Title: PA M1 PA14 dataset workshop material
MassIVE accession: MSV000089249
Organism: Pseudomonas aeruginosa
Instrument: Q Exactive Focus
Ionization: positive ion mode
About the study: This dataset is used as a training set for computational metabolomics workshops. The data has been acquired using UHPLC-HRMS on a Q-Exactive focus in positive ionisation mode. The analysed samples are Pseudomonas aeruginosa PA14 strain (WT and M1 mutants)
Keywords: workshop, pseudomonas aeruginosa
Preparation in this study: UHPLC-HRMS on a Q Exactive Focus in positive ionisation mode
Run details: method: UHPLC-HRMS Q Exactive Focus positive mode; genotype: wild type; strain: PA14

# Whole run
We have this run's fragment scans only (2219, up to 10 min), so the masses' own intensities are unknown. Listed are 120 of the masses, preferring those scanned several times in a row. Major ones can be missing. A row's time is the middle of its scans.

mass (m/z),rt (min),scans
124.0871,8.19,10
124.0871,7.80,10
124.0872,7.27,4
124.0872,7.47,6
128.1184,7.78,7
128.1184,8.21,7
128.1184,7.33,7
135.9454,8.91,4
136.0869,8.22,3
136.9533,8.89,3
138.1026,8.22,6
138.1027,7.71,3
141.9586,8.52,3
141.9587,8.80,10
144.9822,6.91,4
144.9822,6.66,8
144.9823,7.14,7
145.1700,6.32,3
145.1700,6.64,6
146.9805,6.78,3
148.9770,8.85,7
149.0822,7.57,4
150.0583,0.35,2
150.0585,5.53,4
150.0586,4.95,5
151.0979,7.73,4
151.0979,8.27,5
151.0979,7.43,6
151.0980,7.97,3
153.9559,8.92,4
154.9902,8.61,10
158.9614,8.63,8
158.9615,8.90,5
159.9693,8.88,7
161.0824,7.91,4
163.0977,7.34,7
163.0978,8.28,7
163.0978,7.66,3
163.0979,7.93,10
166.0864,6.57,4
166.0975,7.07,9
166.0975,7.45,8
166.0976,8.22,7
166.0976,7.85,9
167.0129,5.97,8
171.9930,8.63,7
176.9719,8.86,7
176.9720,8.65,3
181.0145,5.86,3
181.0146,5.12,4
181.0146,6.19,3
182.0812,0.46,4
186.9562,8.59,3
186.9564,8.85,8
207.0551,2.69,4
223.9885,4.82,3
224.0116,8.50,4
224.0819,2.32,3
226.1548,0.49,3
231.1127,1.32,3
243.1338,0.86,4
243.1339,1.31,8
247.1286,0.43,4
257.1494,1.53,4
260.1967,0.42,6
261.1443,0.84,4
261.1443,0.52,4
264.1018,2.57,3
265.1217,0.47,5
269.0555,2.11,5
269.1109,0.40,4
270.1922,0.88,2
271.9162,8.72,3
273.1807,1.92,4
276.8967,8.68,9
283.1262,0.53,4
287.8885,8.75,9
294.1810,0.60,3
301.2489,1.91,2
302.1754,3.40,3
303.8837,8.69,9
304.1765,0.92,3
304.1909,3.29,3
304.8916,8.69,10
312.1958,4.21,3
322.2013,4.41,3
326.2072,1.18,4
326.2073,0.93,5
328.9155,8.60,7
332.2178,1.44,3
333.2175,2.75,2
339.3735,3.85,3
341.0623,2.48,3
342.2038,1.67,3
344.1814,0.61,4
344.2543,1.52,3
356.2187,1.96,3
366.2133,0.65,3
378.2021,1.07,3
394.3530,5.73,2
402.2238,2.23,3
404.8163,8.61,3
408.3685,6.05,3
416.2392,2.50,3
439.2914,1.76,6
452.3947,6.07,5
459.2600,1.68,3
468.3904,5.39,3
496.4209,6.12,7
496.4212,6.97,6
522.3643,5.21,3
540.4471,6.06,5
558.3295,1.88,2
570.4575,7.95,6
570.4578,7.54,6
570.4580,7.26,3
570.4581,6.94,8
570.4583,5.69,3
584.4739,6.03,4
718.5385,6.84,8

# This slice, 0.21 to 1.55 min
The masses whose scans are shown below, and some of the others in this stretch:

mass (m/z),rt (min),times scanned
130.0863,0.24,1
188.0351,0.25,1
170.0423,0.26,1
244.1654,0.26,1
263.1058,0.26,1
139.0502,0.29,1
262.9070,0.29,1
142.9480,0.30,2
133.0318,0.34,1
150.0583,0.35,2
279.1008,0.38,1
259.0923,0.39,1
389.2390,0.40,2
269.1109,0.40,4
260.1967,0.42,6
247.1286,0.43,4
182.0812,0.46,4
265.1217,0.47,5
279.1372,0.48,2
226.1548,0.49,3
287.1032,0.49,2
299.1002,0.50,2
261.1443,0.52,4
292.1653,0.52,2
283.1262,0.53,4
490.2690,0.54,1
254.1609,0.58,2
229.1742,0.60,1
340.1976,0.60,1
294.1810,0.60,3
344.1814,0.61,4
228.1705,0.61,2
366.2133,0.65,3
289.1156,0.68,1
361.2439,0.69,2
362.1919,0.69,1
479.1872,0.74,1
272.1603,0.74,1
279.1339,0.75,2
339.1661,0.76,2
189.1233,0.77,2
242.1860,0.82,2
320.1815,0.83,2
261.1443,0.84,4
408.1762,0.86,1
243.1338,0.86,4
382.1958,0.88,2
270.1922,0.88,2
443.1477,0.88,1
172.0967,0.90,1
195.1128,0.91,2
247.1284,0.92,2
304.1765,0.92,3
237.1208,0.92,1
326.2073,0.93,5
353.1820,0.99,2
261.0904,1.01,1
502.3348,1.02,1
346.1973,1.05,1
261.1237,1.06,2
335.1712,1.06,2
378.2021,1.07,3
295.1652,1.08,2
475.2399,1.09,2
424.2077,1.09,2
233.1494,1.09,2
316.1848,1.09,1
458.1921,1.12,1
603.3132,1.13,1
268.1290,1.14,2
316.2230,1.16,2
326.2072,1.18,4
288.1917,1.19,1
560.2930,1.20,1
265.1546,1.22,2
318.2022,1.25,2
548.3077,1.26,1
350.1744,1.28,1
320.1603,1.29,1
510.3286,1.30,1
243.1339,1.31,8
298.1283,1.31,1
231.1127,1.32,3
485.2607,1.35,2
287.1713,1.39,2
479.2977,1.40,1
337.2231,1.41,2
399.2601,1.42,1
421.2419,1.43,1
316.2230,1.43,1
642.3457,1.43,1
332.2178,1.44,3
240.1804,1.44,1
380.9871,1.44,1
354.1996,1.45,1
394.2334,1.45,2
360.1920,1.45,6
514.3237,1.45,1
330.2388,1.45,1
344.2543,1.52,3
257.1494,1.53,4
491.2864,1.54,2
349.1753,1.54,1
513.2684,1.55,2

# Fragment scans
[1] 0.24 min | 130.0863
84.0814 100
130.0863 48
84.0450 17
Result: Neutral losses: CH2O2 to 84.0814, C2H6O to 84.0450. Tentatively Pipecolic acid, O=C(O)C1CCCCN1 (C6H11NO2, [M+H]+). Confidence 0.70. Class: Carboxylic acids and derivatives.
Candidates for C6H11NO2 [M+H]+, with the chance of each:
- Pipecolic acid, O=C(O)C1CCCCN1 0.70
- other 0.30

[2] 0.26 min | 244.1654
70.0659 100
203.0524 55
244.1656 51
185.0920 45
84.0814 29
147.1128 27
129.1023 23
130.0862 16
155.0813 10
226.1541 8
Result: Neutral losses: C3H9N to 185.0920. Ion formula probably C11H22N3O3+. This spectrum alone may not be enough to confirm it. Confidence 0.68.

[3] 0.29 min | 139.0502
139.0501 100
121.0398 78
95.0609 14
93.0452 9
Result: Neutral losses: H2O to 121.0398, CO2 to 95.0609, CH2O2 to 93.0452. Likely Urocanic acid, O=C(O)C=Cc1cnc[nH]1 (C6H6N2O2, [M+H]+). Confidence 0.81. Class: Azoles.
Candidates for C6H6N2O2 [M+H]+, with the chance of each:
- Urocanic acid, O=C(O)C=Cc1cnc[nH]1 0.81
- other 0.19

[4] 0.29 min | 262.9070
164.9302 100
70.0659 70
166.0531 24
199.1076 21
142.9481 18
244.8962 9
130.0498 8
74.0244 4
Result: Reads as inorganic or metal-containing ion. This scan alone may not settle the call. Confidence 0.78.

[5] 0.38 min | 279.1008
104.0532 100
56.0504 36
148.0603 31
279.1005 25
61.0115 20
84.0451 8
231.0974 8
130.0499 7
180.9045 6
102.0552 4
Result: Fragment formulas: 148.0603 C5H10NO4+, 104.0532 C4H10NS+, 61.0115 C2H5S+, 56.0504 C3H6N+. [M+H]+ of C10H18N2O5S; a weak lead is Met-Glu, CSCCC(N)C(=O)NC(CCC(=O)O)C(=O)O or something close to it. Confidence 0.60. Class: Carboxylic acids and derivatives.

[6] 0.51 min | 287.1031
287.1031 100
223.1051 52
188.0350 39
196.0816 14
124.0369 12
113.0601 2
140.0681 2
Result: Likely formula C10H20N2O4S ([M+Na]+, ion C10H20N2NaO4S+). Confidence 0.85. Class: Carboxylic acids and derivatives.
Candidates for C10H20N2O4S [M+Na]+, with the chance of each:
- CC(C)C(N)C(=O)NC(CC[S+](C)[O-])C(=O)O 0.28
- CC(C)C(NC(=O)C(N)CCS(C)=O)C(=O)O (in silico) 0.07
- other 0.65

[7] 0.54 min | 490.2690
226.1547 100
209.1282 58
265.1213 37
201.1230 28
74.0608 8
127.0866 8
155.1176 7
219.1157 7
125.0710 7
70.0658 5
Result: By mass alone: 155.1176 C8H15N2O+, 127.0866 C6H11N2O+, 125.0710 C6H9N2O+. Formula candidates: C21H40N5O6S+ 0.17. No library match.

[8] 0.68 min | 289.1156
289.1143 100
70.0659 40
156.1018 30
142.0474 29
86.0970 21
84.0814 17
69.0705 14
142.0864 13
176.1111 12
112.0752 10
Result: By mass alone: 156.1018 C8H14NO2+, 142.0864 C7H12NO2+, 86.0970 C5H12N+. Commonly read as 86.0970 (leucine or isoleucine immonium), though other structures fit. No formula scored well. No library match.

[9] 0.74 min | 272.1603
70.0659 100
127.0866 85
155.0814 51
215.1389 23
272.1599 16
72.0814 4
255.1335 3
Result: Fragments: 215.1389 C10H19N2O3+, 155.0814 C7H11N2O2+, 127.0866 C6H11N2O+, 72.0814 C4H10N+, 70.0659 C4H8N+. [M+H]+ of C12H21N3O4; a weak lead is Gly-Pro-Val, CC(C)C(NC(=O)C1CCCN1C(=O)CN)C(=O)O or something close to it. Confidence 0.68. Class: Polypeptides.

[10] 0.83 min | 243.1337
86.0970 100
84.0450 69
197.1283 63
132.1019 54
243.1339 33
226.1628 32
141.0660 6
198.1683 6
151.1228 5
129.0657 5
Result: The ion is C11H19N2O4+. Confidence 1.00. Class: Carboxylic acids and derivatives. May be an in-source fragment.

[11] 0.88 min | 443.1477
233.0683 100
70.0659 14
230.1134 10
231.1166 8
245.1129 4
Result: Formula candidates: C21H24N4O5P+ 0.16; C22H24ClN4O4+ 0.14. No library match.

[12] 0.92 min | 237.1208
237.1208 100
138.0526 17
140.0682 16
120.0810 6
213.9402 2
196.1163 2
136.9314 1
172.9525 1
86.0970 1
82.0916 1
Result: [M+Na]+ of C10H18N2O3; probably Valylproline, CC(C)C(N)C(=O)N1CCCC1C(=O)O or a near isomer. Confidence 0.71. Class: Carboxylic acids and derivatives. This ion alone may not settle the call.

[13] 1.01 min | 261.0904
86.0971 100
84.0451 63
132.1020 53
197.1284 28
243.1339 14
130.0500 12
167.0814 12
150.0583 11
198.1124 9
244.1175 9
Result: Ion formula probably C10H17N2O4S+. Confidence 0.82. Class: Carboxylic acids and derivatives.

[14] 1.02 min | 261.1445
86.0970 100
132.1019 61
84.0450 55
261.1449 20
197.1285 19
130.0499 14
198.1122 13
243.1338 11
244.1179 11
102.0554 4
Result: Putatively gamma-Glutamylleucine (C11H20N2O5, [M+H]+): C(CC(=O)NC(CC(C)C)C(=O)O)C(N)C(=O)O Regioisomers cannot be ruled out by MS2. Class: Organic acids and derivatives > Carboxylic acids and derivatives.

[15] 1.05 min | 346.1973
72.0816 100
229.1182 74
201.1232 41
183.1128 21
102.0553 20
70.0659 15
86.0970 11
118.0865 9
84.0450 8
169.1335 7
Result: Likely formula C15H27N3O6 ([M+H]+, ion C15H28N3O6+). Confidence 0.99.
Candidates for C15H27N3O6 [M+H]+, with the chance of each:
- Val-Glu-Val, CC(C)C(N)C(=O)NC(CCC(=O)O)C(=O)NC(C(=O)O)C(C)C 0.28
- Glu-Val-Val, CC(C)C(NC(=O)C(NC(=O)C(N)CCC(=O)O)C(C)C)C(=O)O 0.10
- other 0.62

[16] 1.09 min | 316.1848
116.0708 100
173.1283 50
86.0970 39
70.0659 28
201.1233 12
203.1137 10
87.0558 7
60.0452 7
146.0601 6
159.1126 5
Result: By mass alone: 173.1283 C8H17N2O2+, 159.1126 C7H15N2O2+, 116.0708 C5H10NO2+. No formula scored well. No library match.

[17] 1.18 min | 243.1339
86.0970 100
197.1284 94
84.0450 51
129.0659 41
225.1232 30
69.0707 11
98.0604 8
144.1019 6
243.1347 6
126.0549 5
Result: Neutral losses: H2O to 225.1232, CH2O2 to 197.1284. Likely formula C11H18N2O4 ([M+H]+, ion C11H19N2O4+). Confidence 0.84. Class: Carboxylic acids and derivatives.
Candidates for C11H18N2O4 [M+H]+, with the chance of each:
- 3-(5-butan-2-yl-3,6-dioxopiperazin-2-yl)propanoic acid, CCC(C)C1NC(=O)C(CCC(=O)O)NC1=O 0.07
- PyroglutamylIsoleucine, CCC(C)C(NC(=O)C1CCC(=O)N1)C(=O)O 0.06
- Pyroglutamylleucine, CC(C)CC(NC(=O)C1CCC(=O)N1)C(=O)O 0.05
- other 0.82

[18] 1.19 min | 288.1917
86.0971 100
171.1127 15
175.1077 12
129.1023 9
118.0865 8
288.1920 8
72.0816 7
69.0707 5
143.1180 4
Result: Assigned product ions: 171.1127 C8H15N2O2+, 86.0971 C5H12N+. [M+H]+ of C13H25N3O4; a weak lead is Ile-Gly-Val, CCC(C)C(N)C(=O)NCC(=O)NC(C(=O)O)C(C)C or something close to it. Confidence 0.57. Class: Polypeptides.

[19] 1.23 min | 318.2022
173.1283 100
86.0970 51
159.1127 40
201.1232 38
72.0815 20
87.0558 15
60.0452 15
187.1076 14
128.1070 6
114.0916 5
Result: Likely formula C14H27N3O5 ([M+H]+, ion C14H28N3O5+). Confidence 0.99. Class: Carboxylic acids and derivatives.
Candidates for C14H27N3O5 [M+H]+, with the chance of each:
- Ser-Val-Ile, CCC(C)C(NC(=O)C(NC(=O)C(N)CO)C(C)C)C(=O)O 0.20
- Ser-Val-Leu, CC(C)CC(NC(=O)C(NC(=O)C(N)CO)C(C)C)C(=O)O 0.15
- Ser-Leu-Val, CC(C)CC(NC(=O)C(N)CO)C(=O)NC(C(=O)O)C(C)C 0.07
- other 0.58

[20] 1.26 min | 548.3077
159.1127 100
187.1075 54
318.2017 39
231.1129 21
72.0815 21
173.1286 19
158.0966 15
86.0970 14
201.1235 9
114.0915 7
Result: By mass alone: 173.1286 C8H17N2O2+, 159.1127 C7H15N2O2+, 158.0966 C11H12N+, 114.0915 C6H12NO+. Formula candidates: C27H42N5O7+ 0.11. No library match.

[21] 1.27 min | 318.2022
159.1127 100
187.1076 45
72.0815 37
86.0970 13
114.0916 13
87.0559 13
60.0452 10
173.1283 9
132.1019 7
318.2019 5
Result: Fragments: 187.1076 C8H15N2O3+, 159.1127 C7H15N2O2+. Likely formula C14H27N3O5 ([M+H]+, ion C14H28N3O5+). Confidence 1.00. Class: Carboxylic acids and derivatives.
Candidates for C14H27N3O5 [M+H]+, with the chance of each:
- Ser-Val-Leu, CC(C)CC(NC(=O)C(NC(=O)C(N)CO)C(C)C)C(=O)O 0.15
- Ser-Val-Ile, CCC(C)C(NC(=O)C(NC(=O)C(N)CO)C(C)C)C(=O)O 0.12
- other 0.73

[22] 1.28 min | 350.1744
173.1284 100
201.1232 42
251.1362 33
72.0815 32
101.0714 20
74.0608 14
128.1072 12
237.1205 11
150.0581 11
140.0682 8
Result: Likely formula C14H27N3O5S ([M+H]+, ion C14H28N3O5S+). Confidence 0.91. Class: Carboxylic acids and derivatives.

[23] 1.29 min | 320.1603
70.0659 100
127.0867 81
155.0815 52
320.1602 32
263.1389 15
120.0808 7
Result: Peaks explained: 155.0815 C7H11N2O2+, 127.0867 C6H11N2O+, 70.0659 C4H8N+. [M+H]+ of C16H21N3O4; a weak lead is Gly-Phe-Pro, NCC(=O)NC(Cc1ccccc1)C(=O)N1CCCC1C(=O)O or something close to it. Confidence 0.51.
Candidates for C16H21N3O4 [M+H]+, with the chance of each:
- Gly-Phe-Pro, NCC(=O)NC(Cc1ccccc1)C(=O)N1CCCC1C(=O)O 0.34
- Gly-Pro-Phe, NCC(=O)N1CCCC1C(=O)NC(Cc1ccccc1)C(=O)O 0.15
- other 0.51

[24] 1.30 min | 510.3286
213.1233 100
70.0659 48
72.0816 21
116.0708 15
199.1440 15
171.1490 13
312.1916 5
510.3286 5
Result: Assigned ions: 213.1233 C10H17N2O3+, 70.0659 C4H8N+. [M+H]+ of C25H43N5O6; probably CC(C)C(N)C(=O)NC(C(=O)NC(C(=O)N1CCCC1C(=O)N1CCCC1C(=O)O)C(C)C)C(C)C or a near isomer. Confidence 0.79. Class: Polypeptides.

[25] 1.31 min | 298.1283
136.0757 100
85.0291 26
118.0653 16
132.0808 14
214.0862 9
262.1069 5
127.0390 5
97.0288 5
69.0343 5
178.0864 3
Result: Neutral losses: C6H10O5 to 136.0757, C6H12O6 to 118.0653. Fragment formulas: 136.0757 C8H10NO+, 118.0653 C8H8N+, 85.0291 C4H5O2+. Likely formula C14H19NO6 ([M+H]+, ion C14H20NO6+). Confidence 0.72.
Candidates for C14H19NO6 [M+H]+, with the chance of each:
- OCC1OC(ON=CCc2ccccc2)C(O)C(O)C1O 0.44
- other 0.56

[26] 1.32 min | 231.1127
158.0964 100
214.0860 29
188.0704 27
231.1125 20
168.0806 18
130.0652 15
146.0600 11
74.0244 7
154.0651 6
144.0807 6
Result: Fragment formulas: 214.0860 C13H12NO2+, 188.0704 C11H10NO2+, 158.0964 C11H12N+. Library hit: Tetrahydroharman-3-carboxylic acid; C13H14N2O2; [M+H]+; CC1NC(C(=O)O)Cc2c1[nH]c1ccccc21. Compound class: Harmala alkaloids.

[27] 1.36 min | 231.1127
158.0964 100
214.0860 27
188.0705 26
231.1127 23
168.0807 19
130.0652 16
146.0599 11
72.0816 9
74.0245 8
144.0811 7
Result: C13H14N2O2, seen as [M+H]+. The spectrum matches Tetrahydroharman-3-carboxylic acid, CC1NC(C(=O)O)Cc2c1[nH]c1ccccc21 (MSI level 2). (Harmala alkaloids)

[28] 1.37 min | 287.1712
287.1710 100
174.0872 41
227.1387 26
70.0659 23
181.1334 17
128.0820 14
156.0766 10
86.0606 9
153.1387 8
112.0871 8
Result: Peaks explained: 227.1387 C11H19N2O3+, 174.0872 C6H12N3O3+. Likely formula C12H22N4O4 ([M+H]+, ion C12H23N4O4+). Confidence 0.99. Class: Carboxylic acids and derivatives.

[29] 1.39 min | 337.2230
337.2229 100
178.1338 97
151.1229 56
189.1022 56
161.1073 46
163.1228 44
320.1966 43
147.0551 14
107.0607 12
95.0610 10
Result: Likely formula C17H28N4O3 ([M+H]+, ion C17H29N4O3+). Confidence 0.99. Class: Carboxylic acids and derivatives.

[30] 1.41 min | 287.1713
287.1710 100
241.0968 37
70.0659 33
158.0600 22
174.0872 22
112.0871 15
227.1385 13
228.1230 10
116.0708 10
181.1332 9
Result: Likely formula C12H22N4O4 ([M+H]+, ion C12H23N4O4+). Confidence 0.95. Class: Carboxylic acids and derivatives.

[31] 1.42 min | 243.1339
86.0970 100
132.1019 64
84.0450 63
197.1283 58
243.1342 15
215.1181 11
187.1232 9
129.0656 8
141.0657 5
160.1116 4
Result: The ion is C11H19N2O4+. Confidence 1.00. Class: Carboxylic acids and derivatives.

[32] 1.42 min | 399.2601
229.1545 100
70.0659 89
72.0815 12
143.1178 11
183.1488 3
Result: [M+H]+ of C19H34N4O5; a weak lead is CCC(C)C(NC(=O)C1CCCN1C(=O)C(NC(=O)C(C)N)C(C)C)C(=O)O or something close to it. Confidence 0.52.
Candidates for C19H34N4O5 [M+H]+, with the chance of each:
- CCC(C)C(NC(=O)C1CCCN1C(=O)C(NC(=O)C(C)N)C(C)C)C(=O)O 0.36
- CC(C)CC(NC(=O)C1CCCN1C(=O)C(NC(=O)C(C)N)C(C)C)C(=O)O (in silico) 0.03
- other 0.61

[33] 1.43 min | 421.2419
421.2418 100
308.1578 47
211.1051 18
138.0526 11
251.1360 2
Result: Elutes with scan 32, and the two masses fit one molecule, C19H34N4O5, as [M+H]+ there and [M+Na]+ here. The ion is then C19H34N4NaO5+.
Candidates for C19H34N4O5 [M+Na]+, with the chance of each:
- CCC(C)C(NC(=O)C1CCCN1C(=O)C(NC(=O)C(C)N)C(C)C)C(=O)O 0.06
- CCC(C)C(N)C(=O)NCC(=O)N1CCCC1C(=O)NC(CC(C)C)C(=O)O (in silico) 0.03
- CCC(C)C(N)C(=O)NCC(=O)N1CCCC1C(=O)NC(C(=O)O)C(C)CC (in silico) 0.03
- other 0.88

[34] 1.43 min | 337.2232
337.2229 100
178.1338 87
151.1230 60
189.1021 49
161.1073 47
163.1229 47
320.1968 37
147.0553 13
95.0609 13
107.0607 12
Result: Likely formula C17H28N4O3 ([M+H]+, ion C17H29N4O3+). Confidence 0.99. Class: Carboxylic acids and derivatives.

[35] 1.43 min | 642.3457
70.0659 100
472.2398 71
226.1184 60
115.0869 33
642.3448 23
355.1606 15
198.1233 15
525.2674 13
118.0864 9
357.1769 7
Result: Likely formula C28H47N7O10 ([M+H]+, ion C28H48N7O10+). Confidence 0.99.

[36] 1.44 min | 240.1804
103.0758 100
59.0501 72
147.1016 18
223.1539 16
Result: Peaks explained: 103.0758 C5H11O2+, 59.0501 C3H7O+. [M+NH4]+ of C10H22O5: Tetraglyme, COCCOCCOCCOCCOC. Confidence 0.99. Class: Organooxygen compounds.
Candidates for C10H22O5 [M+NH4]+, with the chance of each:
- Tetraglyme, COCCOCCOCCOCCOC 0.99
- other 0.01

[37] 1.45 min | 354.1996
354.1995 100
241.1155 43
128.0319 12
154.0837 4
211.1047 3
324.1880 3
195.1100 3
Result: Likely formula C15H29N3O5 ([M+Na]+, ion C15H29N3NaO5+). Confidence 0.94.
Candidates for C15H29N3O5 [M+Na]+, with the chance of each:
- Ile-Ser-Ile, CCC(C)C(N)C(=O)NC(CO)C(=O)NC(C(=O)O)C(C)CC 0.12
- other 0.88

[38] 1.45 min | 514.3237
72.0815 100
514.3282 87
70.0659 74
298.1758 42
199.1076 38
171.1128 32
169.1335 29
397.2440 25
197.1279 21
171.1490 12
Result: By mass alone: 171.1490 C9H19N2O+, 171.1128 C8H15N2O2+, 169.1335 C9H17N2O+. No formula scored well. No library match.

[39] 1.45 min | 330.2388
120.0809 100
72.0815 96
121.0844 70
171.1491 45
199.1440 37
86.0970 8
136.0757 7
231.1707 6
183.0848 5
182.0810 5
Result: Likely formula C16H31N3O4 ([M+H]+, ion C16H32N3O4+). Confidence 0.99.

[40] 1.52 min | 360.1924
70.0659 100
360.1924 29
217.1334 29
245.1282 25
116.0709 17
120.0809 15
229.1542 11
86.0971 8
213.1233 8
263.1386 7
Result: The ion is C19H26N3O4+. Confidence 1.00. Class: Polypeptides. May be an in-source fragment.

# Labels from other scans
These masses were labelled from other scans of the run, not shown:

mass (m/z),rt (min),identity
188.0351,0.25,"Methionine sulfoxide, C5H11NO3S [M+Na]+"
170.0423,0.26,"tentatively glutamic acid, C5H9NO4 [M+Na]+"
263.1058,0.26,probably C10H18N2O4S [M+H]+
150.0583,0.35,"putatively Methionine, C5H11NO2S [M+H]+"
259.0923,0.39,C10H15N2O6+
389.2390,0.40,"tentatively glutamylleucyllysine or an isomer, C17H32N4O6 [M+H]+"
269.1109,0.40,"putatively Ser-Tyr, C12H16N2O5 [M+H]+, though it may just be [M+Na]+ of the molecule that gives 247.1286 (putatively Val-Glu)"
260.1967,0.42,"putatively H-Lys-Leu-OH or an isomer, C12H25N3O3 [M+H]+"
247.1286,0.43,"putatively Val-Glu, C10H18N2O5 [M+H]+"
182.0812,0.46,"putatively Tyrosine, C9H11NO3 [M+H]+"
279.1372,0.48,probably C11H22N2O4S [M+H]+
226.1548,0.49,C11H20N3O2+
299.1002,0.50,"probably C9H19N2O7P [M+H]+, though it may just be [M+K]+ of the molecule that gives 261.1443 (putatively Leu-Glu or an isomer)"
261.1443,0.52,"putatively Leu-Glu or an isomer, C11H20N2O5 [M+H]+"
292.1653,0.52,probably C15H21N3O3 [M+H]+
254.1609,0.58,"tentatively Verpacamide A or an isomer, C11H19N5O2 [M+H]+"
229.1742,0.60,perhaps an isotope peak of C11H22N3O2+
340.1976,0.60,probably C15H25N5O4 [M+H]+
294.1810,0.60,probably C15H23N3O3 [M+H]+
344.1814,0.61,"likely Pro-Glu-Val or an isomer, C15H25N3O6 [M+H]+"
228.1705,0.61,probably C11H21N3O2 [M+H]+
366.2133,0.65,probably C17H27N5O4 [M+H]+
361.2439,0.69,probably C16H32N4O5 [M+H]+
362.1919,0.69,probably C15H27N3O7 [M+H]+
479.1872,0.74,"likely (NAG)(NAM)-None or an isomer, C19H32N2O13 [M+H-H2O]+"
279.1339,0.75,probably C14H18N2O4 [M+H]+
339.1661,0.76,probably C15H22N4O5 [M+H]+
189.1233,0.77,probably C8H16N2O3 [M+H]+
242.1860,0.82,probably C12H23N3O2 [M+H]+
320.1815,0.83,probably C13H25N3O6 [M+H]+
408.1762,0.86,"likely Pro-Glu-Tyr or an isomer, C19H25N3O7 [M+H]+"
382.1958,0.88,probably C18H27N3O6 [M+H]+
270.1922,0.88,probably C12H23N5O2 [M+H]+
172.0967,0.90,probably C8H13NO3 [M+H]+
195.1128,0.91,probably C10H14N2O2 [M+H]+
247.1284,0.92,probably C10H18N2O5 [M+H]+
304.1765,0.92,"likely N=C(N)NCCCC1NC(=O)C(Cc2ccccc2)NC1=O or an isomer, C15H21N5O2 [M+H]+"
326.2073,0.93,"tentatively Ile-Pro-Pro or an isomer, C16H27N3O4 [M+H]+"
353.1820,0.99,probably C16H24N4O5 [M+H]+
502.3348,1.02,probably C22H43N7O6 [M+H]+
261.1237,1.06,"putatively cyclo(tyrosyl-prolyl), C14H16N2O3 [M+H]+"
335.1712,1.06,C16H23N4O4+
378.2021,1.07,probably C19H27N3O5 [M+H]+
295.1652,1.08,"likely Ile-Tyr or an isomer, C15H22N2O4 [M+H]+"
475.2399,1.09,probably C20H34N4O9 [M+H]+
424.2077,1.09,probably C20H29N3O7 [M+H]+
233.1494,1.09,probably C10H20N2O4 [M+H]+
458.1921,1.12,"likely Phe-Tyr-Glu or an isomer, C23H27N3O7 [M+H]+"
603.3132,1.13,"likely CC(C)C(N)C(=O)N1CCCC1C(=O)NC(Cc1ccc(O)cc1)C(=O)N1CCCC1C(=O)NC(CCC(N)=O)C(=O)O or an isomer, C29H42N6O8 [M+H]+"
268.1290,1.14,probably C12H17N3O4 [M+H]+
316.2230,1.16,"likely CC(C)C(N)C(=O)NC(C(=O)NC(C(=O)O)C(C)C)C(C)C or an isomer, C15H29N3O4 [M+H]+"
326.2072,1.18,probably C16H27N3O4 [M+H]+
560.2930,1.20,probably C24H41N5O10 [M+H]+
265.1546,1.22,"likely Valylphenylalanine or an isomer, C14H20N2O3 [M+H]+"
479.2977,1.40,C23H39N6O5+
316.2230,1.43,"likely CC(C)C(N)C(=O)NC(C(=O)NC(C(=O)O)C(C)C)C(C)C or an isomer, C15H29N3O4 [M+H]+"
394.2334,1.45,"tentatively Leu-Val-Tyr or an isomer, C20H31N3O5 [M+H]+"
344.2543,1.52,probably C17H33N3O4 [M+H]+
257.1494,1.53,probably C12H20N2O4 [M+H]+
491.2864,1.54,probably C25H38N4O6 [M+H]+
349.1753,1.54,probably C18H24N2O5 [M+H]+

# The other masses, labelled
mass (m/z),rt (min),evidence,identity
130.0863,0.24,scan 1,"tentatively Pipecolic acid, C6H11NO2 [M+H]+"
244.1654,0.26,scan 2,tentatively C11H22N3O3+
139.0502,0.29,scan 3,"likely Urocanic acid, C6H6N2O2 [M+H]+"
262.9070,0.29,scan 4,probably an inorganic or metal-containing ion
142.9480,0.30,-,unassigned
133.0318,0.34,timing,probably [M+H-NH3]+ of the molecule that gives 150.0583 (putatively Methionine)
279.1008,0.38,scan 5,"tentatively Met-Glu or an isomer, C10H18N2O5S [M+H]+"
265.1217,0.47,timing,probably [M+H]+ of the molecule that gives 287.1032 (C10H20N2O4S)
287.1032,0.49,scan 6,probably C10H20N2O4S [M+Na]+
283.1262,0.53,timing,probably [M+Na]+ of the molecule that gives 261.1443 (putatively Leu-Glu or an isomer)
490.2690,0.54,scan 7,unassigned
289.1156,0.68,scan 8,unassigned
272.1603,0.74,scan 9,"tentatively Gly-Pro-Val or an isomer, C12H21N3O4 [M+H]+"
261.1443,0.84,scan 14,"putatively gamma-Glutamylleucine or an isomer, C11H20N2O5 [M+H]+"
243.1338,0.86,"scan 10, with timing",probably [M+H-H2O]+ of the molecule that gives 261.1443 (putatively gamma-Glutamylleucine or an isomer)
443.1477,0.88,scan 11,unassigned
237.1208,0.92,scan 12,"likely Valylproline or an isomer, C10H18N2O3 [M+Na]+"
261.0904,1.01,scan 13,tentatively C10H17N2O4S+
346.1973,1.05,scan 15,probably C15H27N3O6 [M+H]+
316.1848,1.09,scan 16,unassigned
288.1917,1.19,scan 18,"tentatively Ile-Gly-Val or an isomer, C13H25N3O4 [M+H]+"
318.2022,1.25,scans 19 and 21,probably C14H27N3O5 [M+H]+
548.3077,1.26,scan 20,unassigned
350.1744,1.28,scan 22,probably C14H27N3O5S [M+H]+
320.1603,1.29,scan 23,"tentatively Gly-Phe-Pro or an isomer, C16H21N3O4 [M+H]+"
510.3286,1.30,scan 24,"likely CC(C)C(N)C(=O)NC(C(=O)NC(C(=O)N1CCCC1C(=O)N1CCCC1C(=O)O)C(C)C)C(C)C or an isomer, C25H43N5O6 [M+H]+"
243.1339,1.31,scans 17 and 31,probably C11H18N2O4 [M+H]+
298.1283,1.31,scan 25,probably C14H19NO6 [M+H]+
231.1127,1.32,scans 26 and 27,"putatively Tetrahydroharman-3-carboxylic acid, C13H14N2O2 [M+H]+"
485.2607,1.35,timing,probably [2M+H]+ of the molecule that gives 243.1339 (C11H18N2O4)
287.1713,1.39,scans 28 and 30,probably C12H22N4O4 [M+H]+
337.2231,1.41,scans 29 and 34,probably C17H28N4O3 [M+H]+
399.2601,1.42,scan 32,"tentatively CCC(C)C(NC(=O)C1CCCN1C(=O)C(NC(=O)C(C)N)C(C)C)C(=O)O or an isomer, C19H34N4O5 [M+H]+"
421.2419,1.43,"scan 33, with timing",probably [M+Na]+ of the molecule that gives 399.2601 (C19H34N4O5)
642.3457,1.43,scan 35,probably C28H47N7O10 [M+H]+
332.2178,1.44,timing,probably [M+H]+ of the molecule that gives 354.1996 (C15H29N3O5)
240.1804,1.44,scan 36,"Tetraglyme, C10H22O5 [M+NH4]+, usually a lab contaminant"
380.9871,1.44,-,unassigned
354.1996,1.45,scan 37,probably C15H29N3O5 [M+Na]+
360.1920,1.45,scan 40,C19H26N3O4+
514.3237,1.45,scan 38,unassigned
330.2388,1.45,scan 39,probably C16H31N3O4 [M+H]+
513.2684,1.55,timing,probably [M+Na]+ of the molecule that gives 491.2864 (C25H38N4O6)

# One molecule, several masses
- At 0.35 min, 2 masses probably come from one molecule, putatively Methionine (C5H11NO2S): 150.0583 [M+H]+ and 133.0318 [M+H-NH3]+.
- At 0.49 min, 2 masses probably come from one molecule, C10H20N2O4S: 287.1032 [M+Na]+ and 265.1217 [M+H]+.
- At 0.52 min, 2 masses probably come from one molecule, putatively Leu-Glu or an isomer (C11H20N2O5): 261.1443 [M+H]+ and 283.1262 [M+Na]+.
- At 0.84 min, 2 masses probably come from one molecule, putatively gamma-Glutamylleucine or an isomer (C11H20N2O5): 261.1443 [M+H]+ and 243.1338 [M+H-H2O]+.
- At 1.31 min, 2 masses probably come from one molecule, C11H18N2O4: 243.1339 [M+H]+ and 485.2607 [2M+H]+.
- At 1.42 min, 2 masses probably come from one molecule, tentatively CCC(C)C(NC(=O)C1CCCN1C(=O)C(NC(=O)C(C)N)C(C)C)C(=O)O or an isomer (C19H34N4O5): 399.2601 [M+H]+ and 421.2419 [M+Na]+.
- At 1.45 min, 2 masses probably come from one molecule, C15H29N3O5: 354.1996 [M+Na]+ and 332.2178 [M+H]+.
- At 1.54 min, 2 masses probably come from one molecule, C25H38N4O6: 491.2864 [M+H]+ and 513.2684 [M+Na]+.